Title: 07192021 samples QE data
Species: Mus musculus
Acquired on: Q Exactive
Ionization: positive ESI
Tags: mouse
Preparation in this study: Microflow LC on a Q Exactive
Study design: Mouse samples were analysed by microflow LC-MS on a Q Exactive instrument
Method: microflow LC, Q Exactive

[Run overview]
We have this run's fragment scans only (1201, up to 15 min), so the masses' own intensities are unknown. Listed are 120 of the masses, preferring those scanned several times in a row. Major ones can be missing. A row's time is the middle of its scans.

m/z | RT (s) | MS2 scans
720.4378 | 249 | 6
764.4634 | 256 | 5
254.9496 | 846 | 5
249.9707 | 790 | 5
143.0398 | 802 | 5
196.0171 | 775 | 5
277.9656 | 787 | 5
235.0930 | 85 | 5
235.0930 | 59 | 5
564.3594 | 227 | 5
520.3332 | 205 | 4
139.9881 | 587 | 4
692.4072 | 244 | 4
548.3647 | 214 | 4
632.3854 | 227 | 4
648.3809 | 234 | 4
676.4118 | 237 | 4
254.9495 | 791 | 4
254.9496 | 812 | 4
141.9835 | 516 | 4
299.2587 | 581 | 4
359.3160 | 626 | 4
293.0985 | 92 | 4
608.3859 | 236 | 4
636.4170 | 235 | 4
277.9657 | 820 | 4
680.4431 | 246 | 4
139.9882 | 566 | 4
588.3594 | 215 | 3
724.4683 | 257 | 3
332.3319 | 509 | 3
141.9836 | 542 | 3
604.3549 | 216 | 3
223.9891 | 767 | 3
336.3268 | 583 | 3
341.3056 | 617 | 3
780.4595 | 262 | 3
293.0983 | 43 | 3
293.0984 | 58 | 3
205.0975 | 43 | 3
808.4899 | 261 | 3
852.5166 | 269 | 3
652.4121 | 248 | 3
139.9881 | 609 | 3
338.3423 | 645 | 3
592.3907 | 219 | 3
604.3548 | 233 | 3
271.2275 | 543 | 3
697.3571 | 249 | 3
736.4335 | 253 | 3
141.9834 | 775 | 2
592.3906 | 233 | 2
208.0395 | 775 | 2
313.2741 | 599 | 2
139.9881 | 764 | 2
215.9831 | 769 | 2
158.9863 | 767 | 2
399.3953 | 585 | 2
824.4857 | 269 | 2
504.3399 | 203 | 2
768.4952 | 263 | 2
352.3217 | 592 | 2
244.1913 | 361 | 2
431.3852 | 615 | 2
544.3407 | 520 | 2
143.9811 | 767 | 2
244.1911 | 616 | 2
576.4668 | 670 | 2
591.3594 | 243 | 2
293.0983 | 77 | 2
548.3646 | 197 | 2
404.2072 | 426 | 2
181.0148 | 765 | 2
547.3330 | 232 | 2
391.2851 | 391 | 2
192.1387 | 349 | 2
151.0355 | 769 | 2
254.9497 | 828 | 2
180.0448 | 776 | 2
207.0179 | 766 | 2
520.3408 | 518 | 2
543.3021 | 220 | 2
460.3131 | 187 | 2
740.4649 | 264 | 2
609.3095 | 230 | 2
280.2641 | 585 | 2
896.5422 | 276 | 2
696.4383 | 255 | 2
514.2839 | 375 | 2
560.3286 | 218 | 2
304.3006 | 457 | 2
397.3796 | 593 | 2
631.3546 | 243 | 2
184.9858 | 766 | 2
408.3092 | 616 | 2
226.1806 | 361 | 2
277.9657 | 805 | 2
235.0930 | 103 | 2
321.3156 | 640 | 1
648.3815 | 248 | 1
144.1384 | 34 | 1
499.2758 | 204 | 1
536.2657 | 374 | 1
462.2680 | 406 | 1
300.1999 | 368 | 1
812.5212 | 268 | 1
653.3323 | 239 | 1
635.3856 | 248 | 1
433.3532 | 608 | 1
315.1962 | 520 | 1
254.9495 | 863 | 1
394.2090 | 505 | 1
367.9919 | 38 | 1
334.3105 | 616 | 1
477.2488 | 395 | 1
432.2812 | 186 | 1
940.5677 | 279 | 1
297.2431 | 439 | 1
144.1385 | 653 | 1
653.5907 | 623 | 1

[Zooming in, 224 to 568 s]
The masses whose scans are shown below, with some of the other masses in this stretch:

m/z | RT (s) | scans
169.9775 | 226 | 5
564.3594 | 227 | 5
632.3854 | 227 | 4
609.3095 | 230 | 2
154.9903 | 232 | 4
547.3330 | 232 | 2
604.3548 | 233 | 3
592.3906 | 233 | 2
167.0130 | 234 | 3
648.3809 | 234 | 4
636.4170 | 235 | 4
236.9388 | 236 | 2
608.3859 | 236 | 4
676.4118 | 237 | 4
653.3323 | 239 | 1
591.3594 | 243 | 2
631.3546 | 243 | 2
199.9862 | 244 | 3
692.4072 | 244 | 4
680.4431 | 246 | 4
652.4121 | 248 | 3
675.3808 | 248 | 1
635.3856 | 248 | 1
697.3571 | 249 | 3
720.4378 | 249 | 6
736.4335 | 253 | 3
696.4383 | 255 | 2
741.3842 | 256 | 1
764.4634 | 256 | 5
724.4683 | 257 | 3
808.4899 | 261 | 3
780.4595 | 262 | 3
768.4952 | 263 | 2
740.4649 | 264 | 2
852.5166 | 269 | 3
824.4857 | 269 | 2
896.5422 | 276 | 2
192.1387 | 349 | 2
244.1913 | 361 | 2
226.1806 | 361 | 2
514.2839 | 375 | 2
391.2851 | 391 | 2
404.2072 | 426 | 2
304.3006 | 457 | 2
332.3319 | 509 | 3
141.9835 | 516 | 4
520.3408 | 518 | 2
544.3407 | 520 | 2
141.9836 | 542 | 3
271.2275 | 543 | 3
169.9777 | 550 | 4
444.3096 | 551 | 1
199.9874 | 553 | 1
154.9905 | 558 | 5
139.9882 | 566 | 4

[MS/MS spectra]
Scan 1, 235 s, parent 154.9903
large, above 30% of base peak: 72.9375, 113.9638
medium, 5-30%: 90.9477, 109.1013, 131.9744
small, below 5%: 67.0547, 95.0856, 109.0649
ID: Likely inorganic or metal-containing ion.

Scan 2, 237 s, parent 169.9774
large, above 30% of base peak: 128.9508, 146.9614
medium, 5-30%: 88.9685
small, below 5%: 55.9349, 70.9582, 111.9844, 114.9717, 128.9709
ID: Likely inorganic or metal-containing ion.

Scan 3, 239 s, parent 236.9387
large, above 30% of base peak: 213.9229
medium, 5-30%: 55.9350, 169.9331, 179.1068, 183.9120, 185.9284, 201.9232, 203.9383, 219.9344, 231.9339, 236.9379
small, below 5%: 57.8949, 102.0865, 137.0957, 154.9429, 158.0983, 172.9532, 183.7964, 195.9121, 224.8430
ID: Likely inorganic or metal-containing ion.

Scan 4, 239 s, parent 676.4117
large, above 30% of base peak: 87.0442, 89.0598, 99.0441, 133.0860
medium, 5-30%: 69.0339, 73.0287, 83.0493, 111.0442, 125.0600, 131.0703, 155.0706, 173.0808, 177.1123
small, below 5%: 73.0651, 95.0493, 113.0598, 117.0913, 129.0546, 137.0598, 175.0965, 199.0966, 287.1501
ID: Assigned product ions: 155.0706 C8H11O3+, 133.0860 C6H13O3+, 111.0442 C6H7O2+, 99.0441 C5H7O2+, 89.0598 C4H9O2+, 87.0442 C4H7O2+. Best ion formula, uncertain: C30H62NO15+.
Chance of each structure for C30H58O15 [M+NH4]+: CCOCCOCCOCCOCCOCCOC1COC2C(OCCOCCOCCOCCOCCOCCO)COC12 (in silico) (0.12); none of these (0.88)

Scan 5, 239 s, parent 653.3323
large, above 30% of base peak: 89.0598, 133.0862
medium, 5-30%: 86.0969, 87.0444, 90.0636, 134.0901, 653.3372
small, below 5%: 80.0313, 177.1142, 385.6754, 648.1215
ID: No confident match or formula.

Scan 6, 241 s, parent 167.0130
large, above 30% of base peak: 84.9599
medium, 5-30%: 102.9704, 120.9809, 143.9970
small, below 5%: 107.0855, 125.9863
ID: Reads as calcium adduct ion (CaC5H7N2O2+).

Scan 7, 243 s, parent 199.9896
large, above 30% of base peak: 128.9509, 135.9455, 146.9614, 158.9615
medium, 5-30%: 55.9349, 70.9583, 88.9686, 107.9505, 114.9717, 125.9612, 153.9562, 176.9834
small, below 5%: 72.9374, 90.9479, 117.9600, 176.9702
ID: Likely inorganic or metal-containing ion.

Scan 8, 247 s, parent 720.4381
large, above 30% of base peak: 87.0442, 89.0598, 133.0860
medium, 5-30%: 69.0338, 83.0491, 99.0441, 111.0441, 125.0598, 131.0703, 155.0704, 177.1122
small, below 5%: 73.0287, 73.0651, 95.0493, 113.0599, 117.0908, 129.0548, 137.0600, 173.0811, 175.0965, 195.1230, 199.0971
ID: Formula candidates: C32H66NO16+ 0.37.

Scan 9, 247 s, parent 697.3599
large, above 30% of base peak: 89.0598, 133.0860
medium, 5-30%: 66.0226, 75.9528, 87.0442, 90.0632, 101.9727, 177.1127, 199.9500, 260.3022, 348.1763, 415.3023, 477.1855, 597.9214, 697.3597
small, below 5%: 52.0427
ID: Likely formula C30H58O16 ([M+Na]+, ion C30H58NaO16+). Another ion of the same compound would help confirm this.

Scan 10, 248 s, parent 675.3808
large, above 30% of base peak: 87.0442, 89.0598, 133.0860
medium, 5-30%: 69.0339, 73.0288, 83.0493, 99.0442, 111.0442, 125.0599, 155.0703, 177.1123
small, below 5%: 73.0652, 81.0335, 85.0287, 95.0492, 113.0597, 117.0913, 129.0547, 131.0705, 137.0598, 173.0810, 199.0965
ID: Fragments: 133.0860 C6H13O3+, 89.0598 C4H9O2+, 87.0442 C4H7O2+. Best ion formula, uncertain: C30H59O16+.

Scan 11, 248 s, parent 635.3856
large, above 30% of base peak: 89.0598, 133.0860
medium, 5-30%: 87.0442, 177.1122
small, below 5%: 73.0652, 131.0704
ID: Assigned product ions: 177.1122 C8H17O4+, 133.0860 C6H13O3+, 89.0598 C4H9O2+, 87.0442 C4H7O2+. [M+H]+ of C28H58O15, probably HO-PEG14-OH, OCCOCCOCCOCCOCCOCCOCCOCCOCCOCCOCCOCCOCCOCCO. Class: Organooxygen compounds.
Chance of each structure for C28H58O15 [M+H]+: HO-PEG14-OH, OCCOCCOCCOCCOCCOCCOCCOCCOCCOCCOCCOCCOCCOCCO (0.83); none of these (0.17)

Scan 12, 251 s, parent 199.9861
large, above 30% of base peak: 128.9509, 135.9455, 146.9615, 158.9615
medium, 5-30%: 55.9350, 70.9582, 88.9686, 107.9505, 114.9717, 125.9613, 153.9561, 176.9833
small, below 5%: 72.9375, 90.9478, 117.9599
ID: Likely inorganic or metal-containing ion.

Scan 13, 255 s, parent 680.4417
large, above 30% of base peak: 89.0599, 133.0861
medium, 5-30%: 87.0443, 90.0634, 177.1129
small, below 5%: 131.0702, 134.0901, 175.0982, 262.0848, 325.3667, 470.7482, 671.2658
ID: Fragments: 177.1129 C8H17O4+, 133.0861 C6H13O3+, 89.0599 C4H9O2+, 87.0443 C4H7O2+. Likely formula C30H62O15 ([M+NH4]+, ion C30H66NO15+). Class: Organooxygen compounds.
Chance of each structure for C30H62O15 [M+NH4]+: CCOCCOCCOCCOCCOCCOCCOCCOCCOCCOCCOCCOCCOCCOCCO (0.43); OCCOCCOCCOCCOCCOCCOCCCCOCCOCCOCCOCCOCCOCCOCCO (0.17); none of these (0.40)

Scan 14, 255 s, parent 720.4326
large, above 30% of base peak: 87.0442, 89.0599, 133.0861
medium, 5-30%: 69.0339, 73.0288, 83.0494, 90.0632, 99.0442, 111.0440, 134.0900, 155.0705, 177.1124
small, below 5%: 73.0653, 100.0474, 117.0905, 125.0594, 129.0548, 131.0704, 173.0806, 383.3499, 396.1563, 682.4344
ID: Formula candidates: C39H62NO11+ 0.66.

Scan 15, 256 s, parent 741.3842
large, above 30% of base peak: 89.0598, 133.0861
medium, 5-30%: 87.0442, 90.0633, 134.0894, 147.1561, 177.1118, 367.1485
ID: Formula candidates: C34H62O15P+ 0.26; C41H57O12+ 0.13; C39H58NaO12+ 0.11.

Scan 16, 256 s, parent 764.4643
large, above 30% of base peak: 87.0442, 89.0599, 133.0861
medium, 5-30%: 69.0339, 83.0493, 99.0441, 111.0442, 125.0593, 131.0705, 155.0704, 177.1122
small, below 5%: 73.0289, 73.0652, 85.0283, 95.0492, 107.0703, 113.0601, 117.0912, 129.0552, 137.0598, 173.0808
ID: No annotation.

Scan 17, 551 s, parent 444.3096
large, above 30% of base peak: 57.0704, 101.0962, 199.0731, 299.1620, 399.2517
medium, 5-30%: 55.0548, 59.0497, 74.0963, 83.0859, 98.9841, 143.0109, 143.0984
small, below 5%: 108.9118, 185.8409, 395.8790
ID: Mass differences fit C2H7N to 399.2517. Fragments: 299.1620 C12H28O6P+, 199.0731 C6H16O5P+, 57.0704 C4H9+. Likely formula C20H43O7P ([M+NH4]+, ion C20H47NO7P+). Class: Organic phosphoric acids and derivatives.

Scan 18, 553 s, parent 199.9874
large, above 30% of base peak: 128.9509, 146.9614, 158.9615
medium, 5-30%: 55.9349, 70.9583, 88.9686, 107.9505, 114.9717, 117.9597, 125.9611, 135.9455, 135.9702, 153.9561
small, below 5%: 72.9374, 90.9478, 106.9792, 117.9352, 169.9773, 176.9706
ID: Likely inorganic or metal-containing ion.

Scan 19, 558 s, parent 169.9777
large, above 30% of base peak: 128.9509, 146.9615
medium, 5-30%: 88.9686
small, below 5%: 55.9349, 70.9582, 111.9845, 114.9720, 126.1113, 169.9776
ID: Likely inorganic or metal-containing ion.

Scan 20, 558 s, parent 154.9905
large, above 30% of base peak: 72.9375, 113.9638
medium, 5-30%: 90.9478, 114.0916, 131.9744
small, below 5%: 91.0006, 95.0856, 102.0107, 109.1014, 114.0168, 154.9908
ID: Likely inorganic or metal-containing ion.

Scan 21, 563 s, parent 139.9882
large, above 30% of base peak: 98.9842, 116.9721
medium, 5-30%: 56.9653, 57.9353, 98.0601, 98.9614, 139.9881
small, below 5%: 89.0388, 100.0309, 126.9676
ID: Likely inorganic or metal-containing ion.

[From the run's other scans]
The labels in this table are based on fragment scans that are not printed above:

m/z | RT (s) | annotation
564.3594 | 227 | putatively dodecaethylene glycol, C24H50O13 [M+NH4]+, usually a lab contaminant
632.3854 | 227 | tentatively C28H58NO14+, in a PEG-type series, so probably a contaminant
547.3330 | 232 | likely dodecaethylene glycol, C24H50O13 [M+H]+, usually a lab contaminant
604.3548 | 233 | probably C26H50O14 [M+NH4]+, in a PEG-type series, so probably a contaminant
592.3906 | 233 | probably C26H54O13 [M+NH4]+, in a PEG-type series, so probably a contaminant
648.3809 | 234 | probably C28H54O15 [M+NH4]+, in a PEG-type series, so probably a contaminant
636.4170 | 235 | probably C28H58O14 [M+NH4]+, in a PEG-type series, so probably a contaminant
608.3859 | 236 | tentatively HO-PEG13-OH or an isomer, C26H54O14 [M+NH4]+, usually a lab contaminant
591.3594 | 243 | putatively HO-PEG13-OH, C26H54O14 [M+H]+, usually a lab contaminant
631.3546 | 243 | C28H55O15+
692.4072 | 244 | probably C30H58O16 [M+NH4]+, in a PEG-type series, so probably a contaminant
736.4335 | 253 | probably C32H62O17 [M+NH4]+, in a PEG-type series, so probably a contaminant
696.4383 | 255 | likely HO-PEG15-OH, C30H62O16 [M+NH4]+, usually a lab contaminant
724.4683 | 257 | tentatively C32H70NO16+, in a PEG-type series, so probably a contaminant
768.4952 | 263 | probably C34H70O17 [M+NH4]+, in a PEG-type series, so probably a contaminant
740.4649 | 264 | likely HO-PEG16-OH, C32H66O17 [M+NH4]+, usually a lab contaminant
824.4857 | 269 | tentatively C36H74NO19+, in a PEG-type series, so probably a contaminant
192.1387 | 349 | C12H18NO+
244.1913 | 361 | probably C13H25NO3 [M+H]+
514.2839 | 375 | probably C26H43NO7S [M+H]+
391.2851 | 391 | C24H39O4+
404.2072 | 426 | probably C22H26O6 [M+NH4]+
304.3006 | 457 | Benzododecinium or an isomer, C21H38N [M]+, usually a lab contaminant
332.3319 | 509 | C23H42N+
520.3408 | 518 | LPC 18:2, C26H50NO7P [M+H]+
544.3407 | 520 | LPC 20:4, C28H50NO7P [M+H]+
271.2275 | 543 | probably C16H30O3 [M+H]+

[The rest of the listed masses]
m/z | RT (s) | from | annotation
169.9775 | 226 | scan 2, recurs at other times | probably an inorganic or metal-containing ion (perhaps background, or a peak's tail)
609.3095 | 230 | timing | probably [M+Na]+ of the molecule that gives 604.3548 (C26H50O14), in a PEG-type series, so probably a contaminant
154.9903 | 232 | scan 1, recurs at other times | probably an inorganic or metal-containing ion (perhaps background, or a peak's tail)
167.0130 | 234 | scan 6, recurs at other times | probably a calcium adduct ion (perhaps background, or a peak's tail)
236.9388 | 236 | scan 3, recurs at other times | probably an inorganic or metal-containing ion (perhaps background, or a peak's tail)
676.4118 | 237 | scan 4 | tentatively C30H62NO15+, in a PEG-type series, so probably a contaminant
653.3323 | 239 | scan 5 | not assigned
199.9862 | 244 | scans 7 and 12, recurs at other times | probably an inorganic or metal-containing ion (perhaps background, or a peak's tail)
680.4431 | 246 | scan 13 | probably C30H62O15 [M+NH4]+, in a PEG-type series, so probably a contaminant
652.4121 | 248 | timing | probably [M+NH4]+ of the molecule that gives 635.3856 (likely HO-PEG14-OH), usually a lab contaminant
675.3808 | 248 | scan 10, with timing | probably [M+H]+ of the molecule that gives 692.4072 (C30H58O16), in a PEG-type series, so probably a contaminant
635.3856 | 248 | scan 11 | likely HO-PEG14-OH, C28H58O15 [M+H]+, usually a lab contaminant
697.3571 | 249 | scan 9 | probably C30H58O16 [M+Na]+
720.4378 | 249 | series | likely an ethoxylated polymer, in a series 44.026 Da apart in neutral mass
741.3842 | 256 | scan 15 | not assigned
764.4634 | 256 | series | likely an ethoxylated polymer, in a series 44.026 Da apart in neutral mass
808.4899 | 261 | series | likely an ethoxylated polymer, in a series 44.026 Da apart in neutral mass
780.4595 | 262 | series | likely an ethoxylated polymer, in a series 44.026 Da apart in neutral mass
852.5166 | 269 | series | likely an ethoxylated polymer, in a series 44.026 Da apart in neutral mass
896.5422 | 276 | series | likely an ethoxylated polymer, in a series 44.026 Da apart in neutral mass
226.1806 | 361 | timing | probably [M+H-H2O]+ of the molecule that gives 244.1913 (C13H25NO3)
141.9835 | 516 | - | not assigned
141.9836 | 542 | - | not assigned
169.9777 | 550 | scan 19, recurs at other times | probably an inorganic or metal-containing ion (perhaps background, or a peak's tail)
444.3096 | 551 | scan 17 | probably C20H43O7P [M+NH4]+
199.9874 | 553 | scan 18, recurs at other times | probably an inorganic or metal-containing ion (perhaps background, or a peak's tail)
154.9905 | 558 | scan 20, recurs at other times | probably an inorganic or metal-containing ion (perhaps background, or a peak's tail)
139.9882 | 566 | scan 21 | probably an inorganic or metal-containing ion

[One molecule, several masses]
- At 233 s, 2 masses probably come from one molecule, C26H50O14, in a PEG-type series, so probably a contaminant: 604.3548 [M+NH4]+ and 609.3095 [M+Na]+.
- At 244 s, 2 masses probably come from one molecule, C30H58O16, in a PEG-type series, so probably a contaminant: 692.4072 [M+NH4]+ and 675.3808 [M+H]+.
- At 248 s, 2 masses probably come from one molecule, likely HO-PEG14-OH (C28H58O15), usually a lab contaminant: 635.3856 [M+H]+ and 652.4121 [M+NH4]+.
- At 361 s, 2 masses probably come from one molecule, C13H25NO3: 244.1913 [M+H]+ and 226.1806 [M+H-H2O]+.